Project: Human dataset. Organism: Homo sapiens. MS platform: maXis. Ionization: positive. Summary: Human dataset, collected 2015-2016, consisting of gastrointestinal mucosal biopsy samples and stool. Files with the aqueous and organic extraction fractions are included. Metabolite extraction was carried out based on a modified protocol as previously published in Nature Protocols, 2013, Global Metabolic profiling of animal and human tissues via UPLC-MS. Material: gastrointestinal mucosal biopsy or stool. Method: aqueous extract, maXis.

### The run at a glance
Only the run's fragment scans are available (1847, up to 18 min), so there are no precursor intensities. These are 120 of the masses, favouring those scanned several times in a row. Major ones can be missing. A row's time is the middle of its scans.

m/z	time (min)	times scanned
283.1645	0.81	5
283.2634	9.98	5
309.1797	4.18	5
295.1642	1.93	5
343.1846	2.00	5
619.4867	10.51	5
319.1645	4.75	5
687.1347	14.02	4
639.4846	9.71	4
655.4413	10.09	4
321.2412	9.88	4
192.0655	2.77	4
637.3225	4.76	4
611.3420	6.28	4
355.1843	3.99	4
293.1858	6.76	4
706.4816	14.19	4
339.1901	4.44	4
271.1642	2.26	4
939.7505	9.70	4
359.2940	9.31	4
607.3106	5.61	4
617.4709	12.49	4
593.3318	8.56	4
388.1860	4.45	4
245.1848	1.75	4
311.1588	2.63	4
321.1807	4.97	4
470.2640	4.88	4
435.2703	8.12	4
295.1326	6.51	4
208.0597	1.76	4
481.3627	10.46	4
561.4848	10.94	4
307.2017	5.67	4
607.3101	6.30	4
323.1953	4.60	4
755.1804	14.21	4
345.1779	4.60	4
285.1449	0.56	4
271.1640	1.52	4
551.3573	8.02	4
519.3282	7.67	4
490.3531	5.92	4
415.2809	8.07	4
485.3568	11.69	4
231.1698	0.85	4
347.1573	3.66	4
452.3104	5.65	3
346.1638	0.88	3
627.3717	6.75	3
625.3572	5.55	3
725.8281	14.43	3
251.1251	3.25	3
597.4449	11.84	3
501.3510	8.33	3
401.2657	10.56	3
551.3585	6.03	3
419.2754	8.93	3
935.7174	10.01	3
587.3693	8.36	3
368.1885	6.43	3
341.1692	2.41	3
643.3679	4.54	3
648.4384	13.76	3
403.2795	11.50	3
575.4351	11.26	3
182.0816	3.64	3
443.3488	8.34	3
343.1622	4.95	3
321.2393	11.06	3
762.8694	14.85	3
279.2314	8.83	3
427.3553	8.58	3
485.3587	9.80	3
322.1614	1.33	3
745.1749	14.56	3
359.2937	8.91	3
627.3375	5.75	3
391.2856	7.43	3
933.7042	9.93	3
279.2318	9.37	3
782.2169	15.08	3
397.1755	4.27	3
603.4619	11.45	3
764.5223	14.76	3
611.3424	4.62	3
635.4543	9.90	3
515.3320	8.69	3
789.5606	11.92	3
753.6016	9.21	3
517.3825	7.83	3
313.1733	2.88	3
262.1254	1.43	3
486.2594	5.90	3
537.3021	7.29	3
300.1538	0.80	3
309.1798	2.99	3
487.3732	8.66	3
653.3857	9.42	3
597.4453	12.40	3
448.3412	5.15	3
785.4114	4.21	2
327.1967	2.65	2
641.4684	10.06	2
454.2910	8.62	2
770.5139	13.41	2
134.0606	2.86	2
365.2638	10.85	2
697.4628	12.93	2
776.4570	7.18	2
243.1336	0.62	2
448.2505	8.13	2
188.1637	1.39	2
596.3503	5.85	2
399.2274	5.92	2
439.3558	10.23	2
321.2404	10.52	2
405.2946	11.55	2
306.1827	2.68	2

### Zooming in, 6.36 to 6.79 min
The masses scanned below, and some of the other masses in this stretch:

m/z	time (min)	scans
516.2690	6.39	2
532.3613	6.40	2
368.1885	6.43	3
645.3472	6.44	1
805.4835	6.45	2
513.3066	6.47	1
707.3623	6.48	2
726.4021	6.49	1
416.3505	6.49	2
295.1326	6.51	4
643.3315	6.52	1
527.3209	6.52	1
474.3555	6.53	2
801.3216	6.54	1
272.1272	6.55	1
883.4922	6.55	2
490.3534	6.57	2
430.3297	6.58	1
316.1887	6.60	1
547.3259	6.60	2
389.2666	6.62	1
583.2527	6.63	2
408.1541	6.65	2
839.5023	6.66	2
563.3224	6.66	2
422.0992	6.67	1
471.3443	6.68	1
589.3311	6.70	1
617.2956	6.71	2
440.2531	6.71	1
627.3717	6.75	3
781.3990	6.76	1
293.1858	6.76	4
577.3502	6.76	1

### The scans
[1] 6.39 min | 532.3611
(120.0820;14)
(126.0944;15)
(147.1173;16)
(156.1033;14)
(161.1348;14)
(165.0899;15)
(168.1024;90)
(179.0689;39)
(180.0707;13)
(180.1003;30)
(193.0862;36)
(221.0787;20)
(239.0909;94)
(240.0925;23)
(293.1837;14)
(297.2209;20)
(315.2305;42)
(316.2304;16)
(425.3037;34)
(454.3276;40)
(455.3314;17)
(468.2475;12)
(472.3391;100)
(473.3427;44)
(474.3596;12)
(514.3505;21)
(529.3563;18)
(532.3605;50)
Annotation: Precursor loses H2O to 514.3505, C2H4O2 to 472.3391. Small ions: 156.1033 C8H14NO2+, 147.1173 C11H15+, 120.0820 C8H10N+. No confident formula. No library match.

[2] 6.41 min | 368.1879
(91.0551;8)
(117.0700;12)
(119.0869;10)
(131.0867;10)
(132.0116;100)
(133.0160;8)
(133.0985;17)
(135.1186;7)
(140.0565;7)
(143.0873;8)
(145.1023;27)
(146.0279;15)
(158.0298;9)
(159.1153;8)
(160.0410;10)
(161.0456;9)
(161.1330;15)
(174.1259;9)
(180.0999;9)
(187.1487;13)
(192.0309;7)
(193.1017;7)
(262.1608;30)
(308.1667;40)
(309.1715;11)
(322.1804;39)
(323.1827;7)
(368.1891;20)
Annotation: Likely formula C19H29NO4S ([M+H]+, ion C19H30NO4S+). (p = 0.88).
Peak formulas, by exact mass:
  91.0551: C7H7+
  117.0700: C9H9+
  119.0869: C9H11+
  131.0867: C10H11+
  132.0116: C4H6NO2S+
  145.1023: C11H13+
  146.0279: C5H8NO2S+
  161.1330: C12H17+
  187.1487: C14H19+
  193.1017: C15H13+
  308.1667: C17H26NO2S+ (C2H4O2 lost)
  368.1891: C19H30NO4S+ precursor

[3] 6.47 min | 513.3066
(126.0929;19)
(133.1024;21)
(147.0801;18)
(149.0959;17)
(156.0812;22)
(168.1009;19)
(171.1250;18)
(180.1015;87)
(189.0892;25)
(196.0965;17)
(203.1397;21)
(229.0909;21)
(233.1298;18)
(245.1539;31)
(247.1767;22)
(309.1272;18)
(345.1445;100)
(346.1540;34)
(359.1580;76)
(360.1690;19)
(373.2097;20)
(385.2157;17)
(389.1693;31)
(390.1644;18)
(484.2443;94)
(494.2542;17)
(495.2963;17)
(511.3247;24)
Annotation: Precursor loses H2O to 495.2963. Small ions: 156.0812 C11H10N+, 133.1024 C10H13+. No confident formula. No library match.

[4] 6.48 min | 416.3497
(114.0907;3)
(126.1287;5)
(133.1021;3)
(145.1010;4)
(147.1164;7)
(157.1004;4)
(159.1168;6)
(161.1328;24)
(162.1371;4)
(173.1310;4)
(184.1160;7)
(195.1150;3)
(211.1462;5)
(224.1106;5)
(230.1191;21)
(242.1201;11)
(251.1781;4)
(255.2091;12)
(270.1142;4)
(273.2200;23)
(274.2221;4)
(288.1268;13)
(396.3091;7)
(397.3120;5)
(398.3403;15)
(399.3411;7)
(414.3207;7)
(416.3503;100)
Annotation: Tentatively Tomatidine, CC1CCC2(NC1)OC1CC3C4CCC5CC(O)CCC5(C)C4CCC3(C)C1C2C (C27H45NO2, [M+H]+).

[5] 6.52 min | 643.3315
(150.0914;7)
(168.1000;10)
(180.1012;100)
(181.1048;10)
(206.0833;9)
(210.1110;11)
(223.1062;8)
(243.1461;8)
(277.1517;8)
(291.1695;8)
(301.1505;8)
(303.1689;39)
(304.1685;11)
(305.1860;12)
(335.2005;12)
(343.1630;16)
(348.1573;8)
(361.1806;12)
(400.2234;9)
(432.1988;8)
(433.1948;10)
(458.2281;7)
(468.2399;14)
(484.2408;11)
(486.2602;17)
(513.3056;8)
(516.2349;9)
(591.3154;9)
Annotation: Tentative composition C28H47N6O11+. The call may need more than this one scan. (p = 0.58).
Peak formulas, by exact mass:
  150.0914: C9H12NO+
  168.1000: C7H12N4O+•
  180.1012: C10H14NO2+
  243.1461: C10H19N4O3+
  277.1517: C10H21N4O5+
  291.1695: C16H23N2O3+
  305.1860: C17H25N2O3+
  400.2234: C22H30N3O4+
  458.2281: C19H32N5O8+
  486.2602: C26H36N3O6+
  516.2349: C26H34N3O8+

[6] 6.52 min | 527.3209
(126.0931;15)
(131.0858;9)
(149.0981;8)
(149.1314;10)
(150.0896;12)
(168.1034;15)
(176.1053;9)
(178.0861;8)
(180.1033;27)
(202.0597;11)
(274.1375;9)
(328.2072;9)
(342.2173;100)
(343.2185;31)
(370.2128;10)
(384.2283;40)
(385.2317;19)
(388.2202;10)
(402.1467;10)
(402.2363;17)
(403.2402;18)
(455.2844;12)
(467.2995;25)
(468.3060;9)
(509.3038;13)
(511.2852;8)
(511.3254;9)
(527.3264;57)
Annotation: Tentative composition C29H43N4O5+. This scan alone may not settle the call. (p = 0.71).
Peak formulas, by exact mass:
  131.0858: C10H11+
  149.1314: C11H17+
  178.0861: C10H12NO2+
  180.1033: C10H14NO2+
  202.0597: C10H8N3O2+
  342.2173: C20H28N3O2+
  370.2128: C21H28N3O3+
  384.2283: C22H30N3O3+
  388.2202: C21H30N3O4+
  402.2363: C22H32N3O4+
  403.2402: C26H31N2O2+
  467.2995: C27H39N4O3+ (C2H4O2 lost)
  527.3264: C29H43N4O5+ precursor

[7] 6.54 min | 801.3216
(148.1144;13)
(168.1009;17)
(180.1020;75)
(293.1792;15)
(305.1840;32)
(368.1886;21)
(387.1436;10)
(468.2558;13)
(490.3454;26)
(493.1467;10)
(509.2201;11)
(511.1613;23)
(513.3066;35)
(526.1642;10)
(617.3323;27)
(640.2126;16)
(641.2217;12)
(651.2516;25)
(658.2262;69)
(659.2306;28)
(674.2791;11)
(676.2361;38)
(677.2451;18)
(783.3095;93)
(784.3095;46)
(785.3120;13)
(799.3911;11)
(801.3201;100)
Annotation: Precursor loses H2O to 783.3095. No confident formula. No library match.

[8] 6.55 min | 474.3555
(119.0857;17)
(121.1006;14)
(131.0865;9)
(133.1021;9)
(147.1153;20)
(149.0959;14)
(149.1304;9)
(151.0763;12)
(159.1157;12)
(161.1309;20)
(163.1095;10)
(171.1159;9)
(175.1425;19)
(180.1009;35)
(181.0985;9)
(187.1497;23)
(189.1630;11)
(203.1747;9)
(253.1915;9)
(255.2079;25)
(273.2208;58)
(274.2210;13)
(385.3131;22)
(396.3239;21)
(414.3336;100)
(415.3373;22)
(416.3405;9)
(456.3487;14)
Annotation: Composition C29H48NO4+; not identified further. (p = 0.99). Class: Steroids and steroid derivatives.
Peak formulas, by exact mass:
  119.0857: C9H11+
  121.1006: C9H13+
  131.0865: C10H11+
  133.1021: C10H13+
  149.0959: C10H13O+
  151.0763: C9H11O2+
  159.1157: C12H15+
  171.1159: C13H15+
  180.1009: C10H14NO2+
  187.1497: C14H19+
  189.1630: C14H21+
  273.2208: C19H29O+
  385.3131: C26H41O2+ (C3H7NO2 lost)
  456.3487: C29H46NO3+ (H2O lost)

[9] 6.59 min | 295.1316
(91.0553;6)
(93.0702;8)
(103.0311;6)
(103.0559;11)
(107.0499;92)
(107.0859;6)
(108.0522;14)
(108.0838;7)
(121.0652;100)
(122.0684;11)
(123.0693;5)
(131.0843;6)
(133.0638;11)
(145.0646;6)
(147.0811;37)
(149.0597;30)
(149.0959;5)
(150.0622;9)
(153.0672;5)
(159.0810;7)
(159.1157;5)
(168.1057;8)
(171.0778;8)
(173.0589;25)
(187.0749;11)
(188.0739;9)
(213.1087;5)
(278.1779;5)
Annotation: Likely formula C19H18O3 ([M+H]+, ion C19H19O3+). (p = 0.70).
Peak formulas, by exact mass:
  91.0553: C7H7+
  93.0702: C7H9+
  107.0499: C7H7O+
  107.0859: C8H11+
  121.0652: C8H9O+
  133.0638: C9H9O+
  145.0646: C10H9O+
  147.0811: C10H11O+
  149.0597: C9H9O2+
  149.0959: C10H13O+
  159.0810: C11H11O+
  159.1157: C12H15+
  173.0589: C11H9O2+
  187.0749: C12H11O2+

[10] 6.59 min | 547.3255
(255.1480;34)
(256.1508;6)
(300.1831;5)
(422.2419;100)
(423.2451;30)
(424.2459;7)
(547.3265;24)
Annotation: Likely formula C32H42N4O4 ([M+H]+, ion C32H43N4O4+). (p = 0.80). Class: Tetrapyrroles and derivatives.
Peak formulas, by exact mass:
  255.1480: C16H19N2O+
  422.2419: C25H32N3O3+
  547.3265: C32H43N4O4+ precursor

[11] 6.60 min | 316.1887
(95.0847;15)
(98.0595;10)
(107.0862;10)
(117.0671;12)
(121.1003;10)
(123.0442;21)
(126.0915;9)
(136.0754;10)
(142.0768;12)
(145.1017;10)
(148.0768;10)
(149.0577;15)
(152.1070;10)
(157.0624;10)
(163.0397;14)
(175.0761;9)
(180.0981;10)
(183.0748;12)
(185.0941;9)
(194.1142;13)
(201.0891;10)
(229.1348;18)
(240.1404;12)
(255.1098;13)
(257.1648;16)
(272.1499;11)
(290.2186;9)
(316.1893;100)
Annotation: Composition C19H26NO3+; not identified further. This scan alone may not settle the call.

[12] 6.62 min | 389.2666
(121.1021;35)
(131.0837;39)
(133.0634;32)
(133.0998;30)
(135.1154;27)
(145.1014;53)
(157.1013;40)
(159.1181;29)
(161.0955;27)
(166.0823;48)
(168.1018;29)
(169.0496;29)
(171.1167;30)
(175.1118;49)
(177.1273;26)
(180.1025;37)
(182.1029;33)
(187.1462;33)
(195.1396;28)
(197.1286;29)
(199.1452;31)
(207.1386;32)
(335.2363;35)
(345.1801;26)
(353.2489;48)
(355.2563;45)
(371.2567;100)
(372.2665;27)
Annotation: Precursor loses H2O to 371.2567, 2 H2O to 353.2489, 3 H2O to 335.2363. Small ions: 171.1167 C13H15+, 159.1181 C12H15+, 157.1013 C12H13+, 145.1014 C11H13+, 121.1021 C9H13+. No confident formula. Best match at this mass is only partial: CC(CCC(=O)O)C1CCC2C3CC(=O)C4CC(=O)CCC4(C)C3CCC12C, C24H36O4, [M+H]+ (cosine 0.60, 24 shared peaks).

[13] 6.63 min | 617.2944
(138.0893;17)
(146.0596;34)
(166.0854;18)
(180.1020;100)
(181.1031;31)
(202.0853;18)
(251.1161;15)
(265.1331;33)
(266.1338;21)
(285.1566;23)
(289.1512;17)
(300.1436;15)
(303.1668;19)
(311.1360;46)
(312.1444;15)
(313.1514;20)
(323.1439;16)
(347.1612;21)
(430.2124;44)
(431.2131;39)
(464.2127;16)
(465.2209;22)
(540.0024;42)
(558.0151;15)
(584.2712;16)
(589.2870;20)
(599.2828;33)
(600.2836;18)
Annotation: Likely formula C34H40N4O7 ([M+H]+, ion C34H41N4O7+). This scan alone may not settle the call. (p = 0.89).
Peak formulas, by exact mass:
  138.0893: C6H10N4+•
  146.0596: C9H8NO+
  166.0854: C9H12NO2+
  180.1020: C10H14NO2+
  265.1331: C17H17N2O+
  266.1338: C9H20N3O6+
  285.1566: C12H21N4O4+
  289.1512: C11H21N4O5+
  300.1436: C14H22NO6+
  303.1668: C12H23N4O5+
  311.1360: C13H19N4O5+
  312.1444: C15H22NO6+
  313.1514: C13H21N4O5+
  323.1439: C24H19O+
  347.1612: C18H23N2O5+
  430.2124: C26H28N3O3+
  464.2127: C30H28N2O3+•
  599.2828: C34H39N4O6+ (H2O lost)

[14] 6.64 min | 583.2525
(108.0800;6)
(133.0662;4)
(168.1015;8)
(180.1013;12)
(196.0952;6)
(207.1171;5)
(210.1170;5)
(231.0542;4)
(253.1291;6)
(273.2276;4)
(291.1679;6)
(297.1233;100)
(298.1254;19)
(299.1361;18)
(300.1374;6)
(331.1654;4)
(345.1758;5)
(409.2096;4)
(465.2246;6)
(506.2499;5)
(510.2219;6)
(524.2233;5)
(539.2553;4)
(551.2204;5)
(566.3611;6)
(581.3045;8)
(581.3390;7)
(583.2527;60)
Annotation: Likely formula C33H34N4O6 ([M+H]+, ion C33H35N4O6+). (p = 0.78).
Chance of each structure for C33H34N4O6 [M+H]+:
  C=CC1=C(C)C(=O)NC1=Cc1[nH]c(Cc2[nH]c3c(c2CCC(=O)O)C(C)C2=C(C=C)C(=O)NC2=C3)c(CCC(=O)O)c1C (10%)
  not listed (90%)
Peak formulas, by exact mass:
  108.0800: C7H10N+
  168.1015: C9H14NO2+
  180.1013: C10H14NO2+
  207.1171: C16H15+
  253.1291: C11H17N4O3+
  297.1233: C17H17N2O3+
  299.1361: C12H19N4O5+
  331.1654: C18H23N2O4+
  345.1758: C14H25N4O6+
  583.2527: C33H35N4O6+ precursor

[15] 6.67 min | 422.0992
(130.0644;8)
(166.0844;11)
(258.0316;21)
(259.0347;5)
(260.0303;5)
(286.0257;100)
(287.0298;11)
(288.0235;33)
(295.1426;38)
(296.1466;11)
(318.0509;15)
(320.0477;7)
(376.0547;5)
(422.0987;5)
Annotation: [M+H]+ of C20H20ClNO7, probably O-Des[2-aminoethyl]-O-carboxymethyl dehydroamlodipine, CCOC(=O)c1c(COCC(=O)O)nc(C)c(C(=O)OC)c1-c1ccccc1Cl. (p = 0.84).
Chance of each structure for C20H20ClNO7 [M+H]+:
  O-Des[2-aminoethyl]-O-carboxymethyl dehydroamlodipine, CCOC(=O)c1c(COCC(=O)O)nc(C)c(C(=O)OC)c1-c1ccccc1Cl (84%)
  not listed (16%)
Peak formulas, by exact mass:
  130.0644: C9H8N+
  258.0316: C14H9ClNO2+
  260.0303: C10H11ClNO5+
  286.0257: C15H9ClNO3+
  320.0477: C19H11ClNO2+
  422.0987: C20H21ClNO7+ precursor

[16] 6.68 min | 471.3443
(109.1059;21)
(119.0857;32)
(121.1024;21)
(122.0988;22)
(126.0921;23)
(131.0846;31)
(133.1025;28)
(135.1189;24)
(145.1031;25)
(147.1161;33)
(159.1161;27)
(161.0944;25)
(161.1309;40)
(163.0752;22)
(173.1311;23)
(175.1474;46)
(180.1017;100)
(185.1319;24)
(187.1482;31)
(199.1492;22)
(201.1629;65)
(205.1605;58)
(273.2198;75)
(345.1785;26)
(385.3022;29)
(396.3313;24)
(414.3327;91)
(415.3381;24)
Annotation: Composition C30H47O4+; not identified further.

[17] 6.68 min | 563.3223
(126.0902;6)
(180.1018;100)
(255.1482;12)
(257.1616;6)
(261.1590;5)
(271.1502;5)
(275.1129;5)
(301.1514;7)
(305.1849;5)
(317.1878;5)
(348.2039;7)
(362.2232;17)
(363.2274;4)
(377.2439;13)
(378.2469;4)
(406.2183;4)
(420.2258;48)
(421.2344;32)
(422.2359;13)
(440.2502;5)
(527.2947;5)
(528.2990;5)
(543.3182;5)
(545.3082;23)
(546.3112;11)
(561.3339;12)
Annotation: Likely formula C32H42N4O5 ([M+H]+, ion C32H43N4O5+). (p = 0.77).
Peak formulas, by exact mass:
  180.1018: C10H14NO2+
  255.1482: C16H19N2O+
  257.1616: C11H21N4O3+
  261.1590: C15H21N2O2+
  271.1502: C21H19+
  275.1129: C13H15N4O3+
  301.1514: C12H21N4O5+
  305.1849: C17H25N2O3+
  362.2232: C23H28N3O+
  377.2439: C21H33N2O4+
  406.2183: C29H28NO+
  420.2258: C25H30N3O3+
  421.2344: C27H33O4+

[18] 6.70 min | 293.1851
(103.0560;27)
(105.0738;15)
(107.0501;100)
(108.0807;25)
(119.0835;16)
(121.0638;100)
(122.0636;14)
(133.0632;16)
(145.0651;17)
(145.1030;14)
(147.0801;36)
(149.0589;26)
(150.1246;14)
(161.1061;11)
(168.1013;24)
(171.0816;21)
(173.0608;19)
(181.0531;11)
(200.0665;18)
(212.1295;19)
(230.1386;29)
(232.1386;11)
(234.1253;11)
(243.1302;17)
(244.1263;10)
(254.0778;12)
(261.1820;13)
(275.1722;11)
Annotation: Likely formula C16H24N2O3 ([M+H]+, ion C16H25N2O3+). (p = 0.83).
Peak formulas, by exact mass:
  107.0501: C7H7O+
  108.0807: C7H10N+
  121.0638: C8H9O+
  145.0651: C10H9O+
  147.0801: C10H11O+
  149.0589: C9H9O2+
  168.1013: C9H14NO2+
  212.1295: C11H18NO3+ (C5H7N lost)
  234.1253: C14H18O3+•

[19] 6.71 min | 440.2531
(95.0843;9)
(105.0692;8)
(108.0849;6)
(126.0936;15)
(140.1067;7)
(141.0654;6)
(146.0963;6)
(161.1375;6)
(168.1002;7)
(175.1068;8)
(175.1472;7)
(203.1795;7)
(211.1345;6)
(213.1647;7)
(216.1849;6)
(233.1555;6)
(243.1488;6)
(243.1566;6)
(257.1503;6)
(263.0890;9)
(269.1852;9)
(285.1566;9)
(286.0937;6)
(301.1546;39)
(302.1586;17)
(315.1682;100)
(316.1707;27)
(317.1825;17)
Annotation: Tentative composition C25H34N3O4+. (p = 0.51).
Peak formulas, by exact mass:
  105.0692: C8H9+
  140.1067: C8H14NO+
  141.0654: C6H9N2O2+
  146.0963: C10H12N+
  175.1068: C7H15N2O3+
  175.1472: C13H19+
  203.1795: C15H23+
  211.1345: C12H19O3+
  213.1647: C16H21+
  233.1555: C15H21O2+
  243.1488: C15H19N2O+
  257.1503: C12H21N2O4+
  269.1852: C14H25N2O3+
  301.1546: C17H21N2O3+
  315.1682: C18H23N2O3+

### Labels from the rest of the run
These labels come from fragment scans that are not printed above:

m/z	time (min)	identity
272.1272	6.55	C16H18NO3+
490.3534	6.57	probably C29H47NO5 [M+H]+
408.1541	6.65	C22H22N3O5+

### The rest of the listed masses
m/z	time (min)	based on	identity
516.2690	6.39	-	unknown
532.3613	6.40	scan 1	unknown
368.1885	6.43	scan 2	probably C19H29NO4S [M+H]+
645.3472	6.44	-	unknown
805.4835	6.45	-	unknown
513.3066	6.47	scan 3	unknown
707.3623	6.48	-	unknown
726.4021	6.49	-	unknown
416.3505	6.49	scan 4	tentatively Tomatidine, C27H45NO2 [M+H]+
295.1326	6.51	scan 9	probably C19H18O3 [M+H]+
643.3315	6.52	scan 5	tentatively C28H47N6O11+
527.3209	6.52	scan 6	tentatively C29H43N4O5+
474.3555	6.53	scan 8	C29H48NO4+
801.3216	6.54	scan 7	unknown
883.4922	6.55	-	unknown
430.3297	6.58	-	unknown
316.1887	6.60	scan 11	probably C19H26NO3+
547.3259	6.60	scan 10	probably C32H42N4O4 [M+H]+
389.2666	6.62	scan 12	unknown
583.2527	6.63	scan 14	probably C33H34N4O6 [M+H]+
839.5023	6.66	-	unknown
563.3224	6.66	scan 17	probably C32H42N4O5 [M+H]+
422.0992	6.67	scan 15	likely O-Des[2-aminoethyl]-O-carboxymethyl dehydroamlodipine, C20H20ClNO7 [M+H]+
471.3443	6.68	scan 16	probably C30H47O4+
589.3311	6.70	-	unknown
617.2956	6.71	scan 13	probably C34H40N4O7 [M+H]+
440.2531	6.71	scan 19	tentatively C25H34N3O4+
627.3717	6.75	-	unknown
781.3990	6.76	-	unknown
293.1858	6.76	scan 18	probably C16H24N2O3 [M+H]+
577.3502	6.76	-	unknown